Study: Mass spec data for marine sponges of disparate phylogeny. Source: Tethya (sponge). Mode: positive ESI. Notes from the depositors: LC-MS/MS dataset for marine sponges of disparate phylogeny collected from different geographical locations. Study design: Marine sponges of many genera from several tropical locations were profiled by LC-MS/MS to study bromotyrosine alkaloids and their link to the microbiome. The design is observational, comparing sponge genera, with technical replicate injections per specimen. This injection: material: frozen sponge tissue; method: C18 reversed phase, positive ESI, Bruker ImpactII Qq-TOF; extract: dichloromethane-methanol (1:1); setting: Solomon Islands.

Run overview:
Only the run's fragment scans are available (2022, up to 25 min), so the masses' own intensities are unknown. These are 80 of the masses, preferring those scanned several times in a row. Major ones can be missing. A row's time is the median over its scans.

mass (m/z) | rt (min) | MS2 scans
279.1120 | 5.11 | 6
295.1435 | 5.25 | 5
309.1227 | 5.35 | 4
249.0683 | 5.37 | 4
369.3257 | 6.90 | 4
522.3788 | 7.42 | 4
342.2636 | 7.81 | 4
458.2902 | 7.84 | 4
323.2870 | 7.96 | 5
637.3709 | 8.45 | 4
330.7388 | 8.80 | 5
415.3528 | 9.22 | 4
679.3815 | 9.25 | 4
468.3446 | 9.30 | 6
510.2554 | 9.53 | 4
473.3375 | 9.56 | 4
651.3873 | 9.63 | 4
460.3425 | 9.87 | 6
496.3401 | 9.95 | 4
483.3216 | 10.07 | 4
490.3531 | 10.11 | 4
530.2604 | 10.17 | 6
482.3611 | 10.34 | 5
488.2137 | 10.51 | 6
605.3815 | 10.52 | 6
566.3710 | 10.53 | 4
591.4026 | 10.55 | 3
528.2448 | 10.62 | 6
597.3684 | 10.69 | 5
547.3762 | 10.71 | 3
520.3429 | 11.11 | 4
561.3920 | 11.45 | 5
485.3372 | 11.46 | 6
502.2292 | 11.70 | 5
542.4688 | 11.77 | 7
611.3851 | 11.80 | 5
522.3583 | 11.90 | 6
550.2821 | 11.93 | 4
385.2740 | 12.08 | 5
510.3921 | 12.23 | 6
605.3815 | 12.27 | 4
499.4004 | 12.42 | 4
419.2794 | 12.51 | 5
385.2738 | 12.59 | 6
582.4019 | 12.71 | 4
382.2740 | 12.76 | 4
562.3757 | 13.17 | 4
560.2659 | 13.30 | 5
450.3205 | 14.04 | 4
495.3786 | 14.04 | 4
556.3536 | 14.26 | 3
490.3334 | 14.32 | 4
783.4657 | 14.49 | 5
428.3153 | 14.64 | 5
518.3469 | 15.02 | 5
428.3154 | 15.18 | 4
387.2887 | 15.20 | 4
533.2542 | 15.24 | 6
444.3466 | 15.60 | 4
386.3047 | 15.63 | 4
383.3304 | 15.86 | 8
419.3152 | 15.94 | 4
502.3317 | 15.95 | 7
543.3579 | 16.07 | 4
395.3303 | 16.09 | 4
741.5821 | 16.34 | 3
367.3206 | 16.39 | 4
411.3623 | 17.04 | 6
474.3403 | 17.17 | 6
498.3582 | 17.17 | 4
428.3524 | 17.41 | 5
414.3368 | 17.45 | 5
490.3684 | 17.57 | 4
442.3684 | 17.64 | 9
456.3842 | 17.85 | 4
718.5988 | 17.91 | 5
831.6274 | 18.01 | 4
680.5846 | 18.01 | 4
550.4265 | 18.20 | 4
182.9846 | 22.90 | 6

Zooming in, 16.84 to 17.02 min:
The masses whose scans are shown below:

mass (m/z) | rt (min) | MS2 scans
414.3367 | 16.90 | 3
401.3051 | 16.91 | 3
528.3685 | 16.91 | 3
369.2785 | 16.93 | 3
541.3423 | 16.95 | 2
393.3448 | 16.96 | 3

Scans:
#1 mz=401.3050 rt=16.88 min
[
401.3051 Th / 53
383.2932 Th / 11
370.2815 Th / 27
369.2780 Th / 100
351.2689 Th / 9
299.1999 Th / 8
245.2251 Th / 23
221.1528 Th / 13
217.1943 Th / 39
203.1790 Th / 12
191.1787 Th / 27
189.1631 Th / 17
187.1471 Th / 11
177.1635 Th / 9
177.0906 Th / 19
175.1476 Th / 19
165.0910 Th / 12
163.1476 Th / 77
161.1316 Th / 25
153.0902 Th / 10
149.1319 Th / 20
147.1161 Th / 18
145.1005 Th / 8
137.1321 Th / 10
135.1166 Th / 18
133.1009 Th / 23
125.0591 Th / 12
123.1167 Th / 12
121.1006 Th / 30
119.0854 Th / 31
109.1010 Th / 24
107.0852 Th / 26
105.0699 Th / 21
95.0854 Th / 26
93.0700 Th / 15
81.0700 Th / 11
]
Composition C26H41O3+; not identified further.
Peak formulas, by exact mass: 81.0700 C6H9+; 93.0700 C7H9+; 95.0854 C7H11+; 105.0699 C8H9+; 107.0852 C8H11+; 109.1010 C8H13+; 119.0854 C9H11+; 125.0591 C7H9O2+; 145.1005 C11H13+; 147.1161 C11H15+; 149.1319 C11H17+; 153.0902 C9H13O2+; 161.1316 C12H17+; 163.1476 C12H19+; 165.0910 C10H13O2+; 175.1476 C13H19+; 177.0906 C11H13O2+; 177.1635 C13H21+; 187.1471 C14H19+; 189.1631 C14H21+; 191.1787 C14H23+; 203.1790 C15H23+ (loss of C11H18O3); 217.1943 C16H25+ (loss of C10H16O3); 221.1528 C14H21O2+ (loss of C12H20O); 245.2251 C18H29+ (loss of C8H12O3); 299.1999 C20H27O2+ (loss of C6H14O); 351.2689 C25H35O+; 369.2780 C25H37O2+ (loss of CH4O); 383.2932 C26H39O2+ (loss of H2O); 401.3051 C26H41O3+ (precursor)

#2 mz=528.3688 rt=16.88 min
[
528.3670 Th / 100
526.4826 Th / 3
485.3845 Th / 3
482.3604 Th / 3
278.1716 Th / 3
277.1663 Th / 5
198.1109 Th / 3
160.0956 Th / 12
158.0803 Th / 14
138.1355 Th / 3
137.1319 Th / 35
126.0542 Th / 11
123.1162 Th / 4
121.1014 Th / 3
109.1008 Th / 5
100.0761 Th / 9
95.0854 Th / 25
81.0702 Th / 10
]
Ion formula probably C32H50NO5+.
Peak formulas, by exact mass: 81.0702 C6H9+; 95.0854 C7H11+; 100.0761 C5H10NO+; 109.1008 C8H13+; 126.0542 C6H8NO2+; 158.0803 C7H12NO3+; 160.0956 C7H14NO3+; 198.1109 C10H16NO3+; 482.3604 C31H48NO3+ (loss of CH2O2); 528.3670 C32H50NO5+ (precursor)

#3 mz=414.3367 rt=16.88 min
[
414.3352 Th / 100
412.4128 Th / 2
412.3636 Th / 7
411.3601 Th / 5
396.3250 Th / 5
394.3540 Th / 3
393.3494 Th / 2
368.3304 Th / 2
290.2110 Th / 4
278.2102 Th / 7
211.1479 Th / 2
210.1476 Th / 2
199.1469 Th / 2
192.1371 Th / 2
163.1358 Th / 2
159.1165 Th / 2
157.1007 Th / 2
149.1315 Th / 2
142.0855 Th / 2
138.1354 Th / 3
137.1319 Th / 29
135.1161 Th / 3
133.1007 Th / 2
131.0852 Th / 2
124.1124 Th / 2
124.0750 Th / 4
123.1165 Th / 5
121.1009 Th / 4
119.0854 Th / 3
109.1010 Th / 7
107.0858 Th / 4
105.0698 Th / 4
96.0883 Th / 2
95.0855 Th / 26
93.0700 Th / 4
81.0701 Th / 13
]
C27H44NO2+; most likely C27H43NO2 as [M+H]+. No structure assigned.
Peak formulas, by exact mass: 81.0701 C6H9+; 93.0700 C7H9+; 95.0855 C7H11+; 105.0698 C8H9+; 107.0858 C8H11+; 109.1010 C8H13+; 119.0854 C9H11+; 124.0750 C7H10NO+; 124.1124 C8H14N+; 131.0852 C10H11+; 142.0855 C7H12NO2+; 149.1315 C11H17+; 157.1007 C12H13+; 159.1165 C12H15+; 192.1371 C12H18NO+; 199.1469 C15H19+; 210.1476 C12H20NO2+; 211.1479 C16H19+; 278.2102 C17H28NO2+ (loss of C10H16); 290.2110 C18H28NO2+ (loss of C9H16); 368.3304 C26H42N+ (loss of CH2O2); 396.3250 C27H42NO+ (loss of H2O); 414.3352 C27H44NO2+ (precursor)

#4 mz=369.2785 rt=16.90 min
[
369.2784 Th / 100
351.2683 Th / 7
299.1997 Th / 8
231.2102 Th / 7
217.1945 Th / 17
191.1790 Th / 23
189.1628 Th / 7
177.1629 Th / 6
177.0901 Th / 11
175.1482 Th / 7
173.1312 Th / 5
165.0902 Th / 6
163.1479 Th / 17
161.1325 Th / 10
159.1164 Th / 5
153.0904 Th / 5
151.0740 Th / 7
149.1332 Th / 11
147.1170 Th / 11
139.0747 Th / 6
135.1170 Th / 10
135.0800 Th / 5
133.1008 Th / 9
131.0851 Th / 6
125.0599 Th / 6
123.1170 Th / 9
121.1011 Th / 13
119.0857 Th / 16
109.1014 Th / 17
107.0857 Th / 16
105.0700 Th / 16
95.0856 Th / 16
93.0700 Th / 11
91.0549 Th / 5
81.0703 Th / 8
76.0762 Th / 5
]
Composition C25H37O2+; not identified further.
Peak formulas, by exact mass: 81.0703 C6H9+; 91.0549 C7H7+; 93.0700 C7H9+; 95.0856 C7H11+; 105.0700 C8H9+; 107.0857 C8H11+; 109.1014 C8H13+; 119.0857 C9H11+; 125.0599 C7H9O2+; 131.0851 C10H11+; 135.0800 C9H11O+; 139.0747 C8H11O2+; 147.1170 C11H15+; 149.1332 C11H17+; 151.0740 C9H11O2+; 153.0904 C9H13O2+; 159.1164 C12H15+; 161.1325 C12H17+; 163.1479 C12H19+; 165.0902 C10H13O2+; 173.1312 C13H17+ (loss of C12H20O2); 175.1482 C13H19+ (loss of C12H18O2); 177.0901 C11H13O2+ (loss of C14H24); 177.1629 C13H21+ (loss of C12H16O2); 189.1628 C14H21+ (loss of C11H16O2); 191.1790 C14H23+ (loss of C11H14O2); 217.1945 C16H25+ (loss of C9H12O2); 231.2102 C17H27+ (loss of C8H10O2); 299.1997 C20H27O2+ (loss of C5H10); 351.2683 C25H35O+ (loss of H2O); 369.2784 C25H37O2+ (precursor)

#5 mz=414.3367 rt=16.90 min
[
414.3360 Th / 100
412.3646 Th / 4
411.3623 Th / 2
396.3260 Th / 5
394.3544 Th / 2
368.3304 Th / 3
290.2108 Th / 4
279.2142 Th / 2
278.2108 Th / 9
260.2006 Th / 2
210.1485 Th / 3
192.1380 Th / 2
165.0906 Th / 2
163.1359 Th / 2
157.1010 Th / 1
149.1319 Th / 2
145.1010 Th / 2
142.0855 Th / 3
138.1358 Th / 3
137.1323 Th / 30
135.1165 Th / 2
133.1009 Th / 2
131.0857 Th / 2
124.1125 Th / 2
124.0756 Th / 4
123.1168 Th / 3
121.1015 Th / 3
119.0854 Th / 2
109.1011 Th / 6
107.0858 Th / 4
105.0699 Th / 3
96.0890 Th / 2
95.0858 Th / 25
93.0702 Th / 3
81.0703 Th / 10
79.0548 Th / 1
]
C27H44NO2+; most likely C27H43NO2 as [M+H]+. No structure assigned.
Peak formulas, by exact mass: 79.0548 C6H7+; 81.0703 C6H9+; 93.0702 C7H9+; 95.0858 C7H11+; 105.0699 C8H9+; 107.0858 C8H11+; 109.1011 C8H13+; 119.0854 C9H11+; 124.0756 C7H10NO+; 124.1125 C8H14N+; 131.0857 C10H11+; 142.0855 C7H12NO2+; 145.1010 C11H13+; 149.1319 C11H17+; 157.1010 C12H13+; 165.0906 C10H13O2+; 192.1380 C12H18NO+; 210.1485 C12H20NO2+; 260.2006 C17H26NO+ (loss of C10H18O); 278.2108 C17H28NO2+ (loss of C10H16); 290.2108 C18H28NO2+ (loss of C9H16); 368.3304 C26H42N+ (loss of CH2O2); 396.3260 C27H42NO+ (loss of H2O); 414.3360 C27H44NO2+ (precursor)

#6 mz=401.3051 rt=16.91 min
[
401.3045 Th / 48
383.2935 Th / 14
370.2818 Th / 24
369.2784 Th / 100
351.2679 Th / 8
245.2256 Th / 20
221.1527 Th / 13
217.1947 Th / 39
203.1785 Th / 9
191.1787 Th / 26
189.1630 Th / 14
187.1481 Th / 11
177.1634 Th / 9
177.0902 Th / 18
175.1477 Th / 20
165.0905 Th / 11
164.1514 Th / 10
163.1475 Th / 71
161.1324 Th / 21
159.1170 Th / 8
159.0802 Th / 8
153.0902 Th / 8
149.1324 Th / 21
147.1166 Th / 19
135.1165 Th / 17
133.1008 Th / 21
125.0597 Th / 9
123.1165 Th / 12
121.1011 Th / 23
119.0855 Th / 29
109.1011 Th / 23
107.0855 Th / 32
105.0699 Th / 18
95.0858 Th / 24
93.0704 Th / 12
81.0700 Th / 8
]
Composition C26H41O3+; not identified further.
Peak formulas, by exact mass: 81.0700 C6H9+; 93.0704 C7H9+; 95.0858 C7H11+; 105.0699 C8H9+; 107.0855 C8H11+; 109.1011 C8H13+; 119.0855 C9H11+; 125.0597 C7H9O2+; 147.1166 C11H15+; 149.1324 C11H17+; 153.0902 C9H13O2+; 159.0802 C11H11O+; 159.1170 C12H15+; 161.1324 C12H17+; 163.1475 C12H19+; 165.0905 C10H13O2+; 175.1477 C13H19+; 177.0902 C11H13O2+; 177.1634 C13H21+; 187.1481 C14H19+; 189.1630 C14H21+; 191.1787 C14H23+; 203.1785 C15H23+ (loss of C11H18O3); 217.1947 C16H25+ (loss of C10H16O3); 221.1527 C14H21O2+ (loss of C12H20O); 245.2256 C18H29+ (loss of C8H12O3); 351.2679 C25H35O+; 369.2784 C25H37O2+ (loss of CH4O); 383.2935 C26H39O2+ (loss of H2O); 401.3045 C26H41O3+ (precursor)

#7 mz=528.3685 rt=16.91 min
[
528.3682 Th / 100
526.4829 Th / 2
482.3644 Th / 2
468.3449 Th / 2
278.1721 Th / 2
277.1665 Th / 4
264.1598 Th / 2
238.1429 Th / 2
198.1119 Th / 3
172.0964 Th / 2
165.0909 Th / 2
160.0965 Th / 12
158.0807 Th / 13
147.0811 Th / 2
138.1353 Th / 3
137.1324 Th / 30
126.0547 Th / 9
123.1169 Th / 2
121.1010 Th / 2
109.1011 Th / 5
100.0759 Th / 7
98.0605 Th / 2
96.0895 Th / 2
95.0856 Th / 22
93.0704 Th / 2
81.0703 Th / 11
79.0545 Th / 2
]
Ion formula probably C32H50NO5+.
Peak formulas, by exact mass: 79.0545 C6H7+; 81.0703 C6H9+; 93.0704 C7H9+; 95.0856 C7H11+; 98.0605 C5H8NO+; 100.0759 C5H10NO+; 109.1011 C8H13+; 126.0547 C6H8NO2+; 147.0811 C10H11O+; 158.0807 C7H12NO3+; 160.0965 C7H14NO3+; 165.0909 C10H13O2+; 172.0964 C8H14NO3+; 198.1119 C10H16NO3+; 238.1429 C13H20NO3+; 264.1598 C15H22NO3+; 468.3449 C30H46NO3+ (loss of C2H4O2); 482.3644 C31H48NO3+ (loss of CH2O2); 528.3682 C32H50NO5+ (precursor)

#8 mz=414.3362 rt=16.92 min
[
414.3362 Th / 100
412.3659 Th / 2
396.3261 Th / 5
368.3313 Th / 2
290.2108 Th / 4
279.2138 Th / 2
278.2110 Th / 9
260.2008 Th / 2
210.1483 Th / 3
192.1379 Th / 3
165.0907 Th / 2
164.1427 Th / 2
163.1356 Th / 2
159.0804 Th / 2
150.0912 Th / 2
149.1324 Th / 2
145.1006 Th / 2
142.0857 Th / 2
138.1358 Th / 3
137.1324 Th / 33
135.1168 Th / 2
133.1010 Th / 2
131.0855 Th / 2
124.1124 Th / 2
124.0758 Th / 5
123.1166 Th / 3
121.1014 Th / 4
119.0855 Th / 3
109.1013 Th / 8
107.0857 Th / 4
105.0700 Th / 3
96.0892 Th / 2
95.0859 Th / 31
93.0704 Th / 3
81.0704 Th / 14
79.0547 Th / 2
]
C27H44NO2+; most likely C27H43NO2 as [M+H]+. No structure assigned.
Peak formulas, by exact mass: 79.0547 C6H7+; 81.0704 C6H9+; 93.0704 C7H9+; 95.0859 C7H11+; 105.0700 C8H9+; 107.0857 C8H11+; 109.1013 C8H13+; 119.0855 C9H11+; 124.0758 C7H10NO+; 124.1124 C8H14N+; 131.0855 C10H11+; 142.0857 C7H12NO2+; 145.1006 C11H13+; 149.1324 C11H17+; 150.0912 C9H12NO+; 159.0804 C11H11O+; 164.1427 C11H18N+; 165.0907 C10H13O2+; 192.1379 C12H18NO+; 210.1483 C12H20NO2+; 260.2008 C17H26NO+ (loss of C10H18O); 278.2110 C17H28NO2+ (loss of C10H16); 290.2108 C18H28NO2+ (loss of C9H16); 368.3313 C26H42N+ (loss of CH2O2); 396.3261 C27H42NO+ (loss of H2O); 414.3362 C27H44NO2+ (precursor)

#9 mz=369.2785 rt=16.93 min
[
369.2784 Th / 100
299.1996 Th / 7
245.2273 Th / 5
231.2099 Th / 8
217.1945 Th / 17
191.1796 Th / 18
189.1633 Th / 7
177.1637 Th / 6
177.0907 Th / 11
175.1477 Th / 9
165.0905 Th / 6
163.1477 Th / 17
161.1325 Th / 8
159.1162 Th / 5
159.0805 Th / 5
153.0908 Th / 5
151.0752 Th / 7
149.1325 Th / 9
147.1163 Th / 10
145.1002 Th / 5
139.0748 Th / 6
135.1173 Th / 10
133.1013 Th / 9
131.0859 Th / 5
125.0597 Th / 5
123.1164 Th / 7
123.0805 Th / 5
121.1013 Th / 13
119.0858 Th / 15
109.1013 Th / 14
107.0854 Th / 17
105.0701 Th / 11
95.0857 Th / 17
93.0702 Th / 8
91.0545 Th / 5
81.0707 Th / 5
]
Composition C25H37O2+; not identified further. Likely class: Prenol lipids.
Peak formulas, by exact mass: 81.0707 C6H9+; 91.0545 C7H7+; 93.0702 C7H9+; 95.0857 C7H11+; 105.0701 C8H9+; 107.0854 C8H11+; 109.1013 C8H13+; 119.0858 C9H11+; 123.0805 C8H11O+; 125.0597 C7H9O2+; 131.0859 C10H11+; 139.0748 C8H11O2+; 145.1002 C11H13+; 147.1163 C11H15+; 149.1325 C11H17+; 151.0752 C9H11O2+; 153.0908 C9H13O2+; 159.0805 C11H11O+; 159.1162 C12H15+; 161.1325 C12H17+; 163.1477 C12H19+; 165.0905 C10H13O2+; 175.1477 C13H19+ (loss of C12H18O2); 177.0907 C11H13O2+ (loss of C14H24); 177.1637 C13H21+ (loss of C12H16O2); 189.1633 C14H21+ (loss of C11H16O2); 191.1796 C14H23+ (loss of C11H14O2); 217.1945 C16H25+ (loss of C9H12O2); 231.2099 C17H27+ (loss of C8H10O2); 245.2273 C18H29+ (loss of C7H8O2); 299.1996 C20H27O2+ (loss of C5H10); 369.2784 C25H37O2+ (precursor)

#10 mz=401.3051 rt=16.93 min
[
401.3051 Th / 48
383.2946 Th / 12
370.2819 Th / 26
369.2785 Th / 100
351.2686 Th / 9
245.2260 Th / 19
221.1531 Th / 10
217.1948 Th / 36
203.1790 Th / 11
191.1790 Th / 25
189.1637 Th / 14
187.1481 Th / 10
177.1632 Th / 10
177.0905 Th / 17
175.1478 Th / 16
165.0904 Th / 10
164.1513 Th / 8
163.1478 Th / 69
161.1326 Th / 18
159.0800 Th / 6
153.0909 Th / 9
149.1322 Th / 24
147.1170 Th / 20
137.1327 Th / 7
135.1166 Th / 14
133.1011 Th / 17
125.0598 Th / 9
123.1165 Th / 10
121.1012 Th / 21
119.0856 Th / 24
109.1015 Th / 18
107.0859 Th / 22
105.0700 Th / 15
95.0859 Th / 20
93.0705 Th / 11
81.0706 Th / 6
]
Composition C26H41O3+; not identified further.
Peak formulas, by exact mass: 81.0706 C6H9+; 93.0705 C7H9+; 95.0859 C7H11+; 105.0700 C8H9+; 107.0859 C8H11+; 109.1015 C8H13+; 119.0856 C9H11+; 125.0598 C7H9O2+; 147.1170 C11H15+; 149.1322 C11H17+; 153.0909 C9H13O2+; 159.0800 C11H11O+; 161.1326 C12H17+; 163.1478 C12H19+; 165.0904 C10H13O2+; 175.1478 C13H19+; 177.0905 C11H13O2+; 177.1632 C13H21+; 187.1481 C14H19+; 189.1637 C14H21+; 191.1790 C14H23+; 203.1790 C15H23+ (loss of C11H18O3); 217.1948 C16H25+ (loss of C10H16O3); 221.1531 C14H21O2+ (loss of C12H20O); 245.2260 C18H29+ (loss of C8H12O3); 351.2686 C25H35O+; 369.2785 C25H37O2+ (loss of CH4O); 383.2946 C26H39O2+ (loss of H2O); 401.3051 C26H41O3+ (precursor)

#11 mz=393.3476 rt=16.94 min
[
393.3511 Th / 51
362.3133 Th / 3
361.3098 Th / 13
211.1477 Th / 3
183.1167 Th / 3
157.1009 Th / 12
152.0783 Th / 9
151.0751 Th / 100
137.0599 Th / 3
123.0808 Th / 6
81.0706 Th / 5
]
Ion formula probably C29H45+. A better scan would help confirm this. Much of the strong signal is not assigned to this ion.

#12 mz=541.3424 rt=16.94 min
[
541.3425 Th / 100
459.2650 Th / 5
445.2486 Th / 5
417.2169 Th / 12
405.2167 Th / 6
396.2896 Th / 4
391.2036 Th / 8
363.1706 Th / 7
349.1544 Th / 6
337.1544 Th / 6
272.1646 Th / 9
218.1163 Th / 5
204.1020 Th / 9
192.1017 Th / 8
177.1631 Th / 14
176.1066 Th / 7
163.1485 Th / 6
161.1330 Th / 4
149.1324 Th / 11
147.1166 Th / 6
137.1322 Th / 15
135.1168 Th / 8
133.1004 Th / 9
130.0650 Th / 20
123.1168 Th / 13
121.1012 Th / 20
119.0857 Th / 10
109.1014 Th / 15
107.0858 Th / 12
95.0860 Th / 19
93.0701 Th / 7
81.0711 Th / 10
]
Fragments with one fitting formula: 163.1485 C12H19+, 161.1330 C12H17+, 149.1324 C11H17+, 147.1166 C11H15+, 130.0650 C9H8N+, 119.0857 C9H11+, 109.1014 C8H13+, 107.0858 C8H11+, 95.0860 C7H11+, 93.0701 C7H9+, 81.0711 C6H9+.

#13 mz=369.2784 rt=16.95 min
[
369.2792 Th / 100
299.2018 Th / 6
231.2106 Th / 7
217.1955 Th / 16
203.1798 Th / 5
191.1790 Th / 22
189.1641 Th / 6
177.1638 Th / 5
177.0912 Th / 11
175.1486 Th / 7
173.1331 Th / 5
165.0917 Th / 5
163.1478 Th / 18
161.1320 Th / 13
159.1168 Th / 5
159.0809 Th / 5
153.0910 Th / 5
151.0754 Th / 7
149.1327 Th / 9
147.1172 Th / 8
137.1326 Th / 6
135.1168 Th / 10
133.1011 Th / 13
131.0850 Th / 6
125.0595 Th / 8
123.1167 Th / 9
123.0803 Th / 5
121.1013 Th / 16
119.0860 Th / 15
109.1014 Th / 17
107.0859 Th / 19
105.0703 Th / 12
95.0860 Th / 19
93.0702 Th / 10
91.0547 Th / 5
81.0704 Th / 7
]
Composition C25H37O2+; not identified further.
Peak formulas, by exact mass: 81.0704 C6H9+; 91.0547 C7H7+; 93.0702 C7H9+; 95.0860 C7H11+; 105.0703 C8H9+; 107.0859 C8H11+; 109.1014 C8H13+; 119.0860 C9H11+; 123.0803 C8H11O+; 125.0595 C7H9O2+; 131.0850 C10H11+; 147.1172 C11H15+; 149.1327 C11H17+; 151.0754 C9H11O2+; 153.0910 C9H13O2+; 159.0809 C11H11O+; 159.1168 C12H15+; 161.1320 C12H17+; 163.1478 C12H19+; 165.0917 C10H13O2+; 173.1331 C13H17+ (loss of C12H20O2); 175.1486 C13H19+ (loss of C12H18O2); 177.0912 C11H13O2+ (loss of C14H24); 177.1638 C13H21+ (loss of C12H16O2); 189.1641 C14H21+ (loss of C11H16O2); 191.1790 C14H23+ (loss of C11H14O2); 203.1798 C15H23+ (loss of C10H14O2); 217.1955 C16H25+ (loss of C9H12O2); 231.2106 C17H27+ (loss of C8H10O2); 299.2018 C20H27O2+ (loss of C5H10); 369.2792 C25H37O2+ (precursor)

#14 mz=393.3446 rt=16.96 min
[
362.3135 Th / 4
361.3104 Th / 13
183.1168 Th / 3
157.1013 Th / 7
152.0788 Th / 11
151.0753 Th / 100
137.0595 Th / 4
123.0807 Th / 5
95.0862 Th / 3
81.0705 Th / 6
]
Fragments with one fitting formula: 157.1013 C12H13+, 81.0705 C6H9+. Tentative formulas, best first: C24H45N2O2+, score 0.17.

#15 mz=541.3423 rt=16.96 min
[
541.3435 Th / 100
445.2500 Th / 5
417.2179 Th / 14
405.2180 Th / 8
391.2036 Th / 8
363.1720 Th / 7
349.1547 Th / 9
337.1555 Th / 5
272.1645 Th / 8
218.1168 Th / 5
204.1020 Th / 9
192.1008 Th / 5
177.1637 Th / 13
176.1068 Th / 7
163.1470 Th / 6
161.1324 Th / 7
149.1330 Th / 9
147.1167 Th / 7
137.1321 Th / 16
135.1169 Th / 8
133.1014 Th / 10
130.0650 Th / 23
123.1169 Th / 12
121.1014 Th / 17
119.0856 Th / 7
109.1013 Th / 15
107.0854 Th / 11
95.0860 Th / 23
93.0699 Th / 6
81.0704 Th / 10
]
Fragments with one fitting formula: 161.1324 C12H17+, 149.1330 C11H17+, 147.1167 C11H15+, 130.0650 C9H8N+, 119.0856 C9H11+, 109.1013 C8H13+, 107.0854 C8H11+, 95.0860 C7H11+, 93.0699 C7H9+, 81.0704 C6H9+.

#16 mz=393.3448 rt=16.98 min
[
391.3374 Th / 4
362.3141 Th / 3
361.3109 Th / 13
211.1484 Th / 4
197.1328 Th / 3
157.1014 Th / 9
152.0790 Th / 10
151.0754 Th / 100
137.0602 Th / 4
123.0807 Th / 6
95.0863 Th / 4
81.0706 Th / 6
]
Fragments with one fitting formula: 157.1014 C12H13+, 81.0706 C6H9+. Tentative formulas, best first: C24H45N2O2+, score 0.20.

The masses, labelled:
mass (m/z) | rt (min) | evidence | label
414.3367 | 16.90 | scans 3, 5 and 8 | probably C27H43NO2 [M+H]+
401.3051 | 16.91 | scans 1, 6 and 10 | C26H41O3+
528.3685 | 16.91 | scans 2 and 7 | tentatively C32H50NO5+
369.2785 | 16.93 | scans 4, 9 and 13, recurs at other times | C25H37O2+ (perhaps background, or a peak's tail)
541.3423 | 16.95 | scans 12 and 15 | unknown
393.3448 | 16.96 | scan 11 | tentatively C29H45+ (the spectrum may be mixed)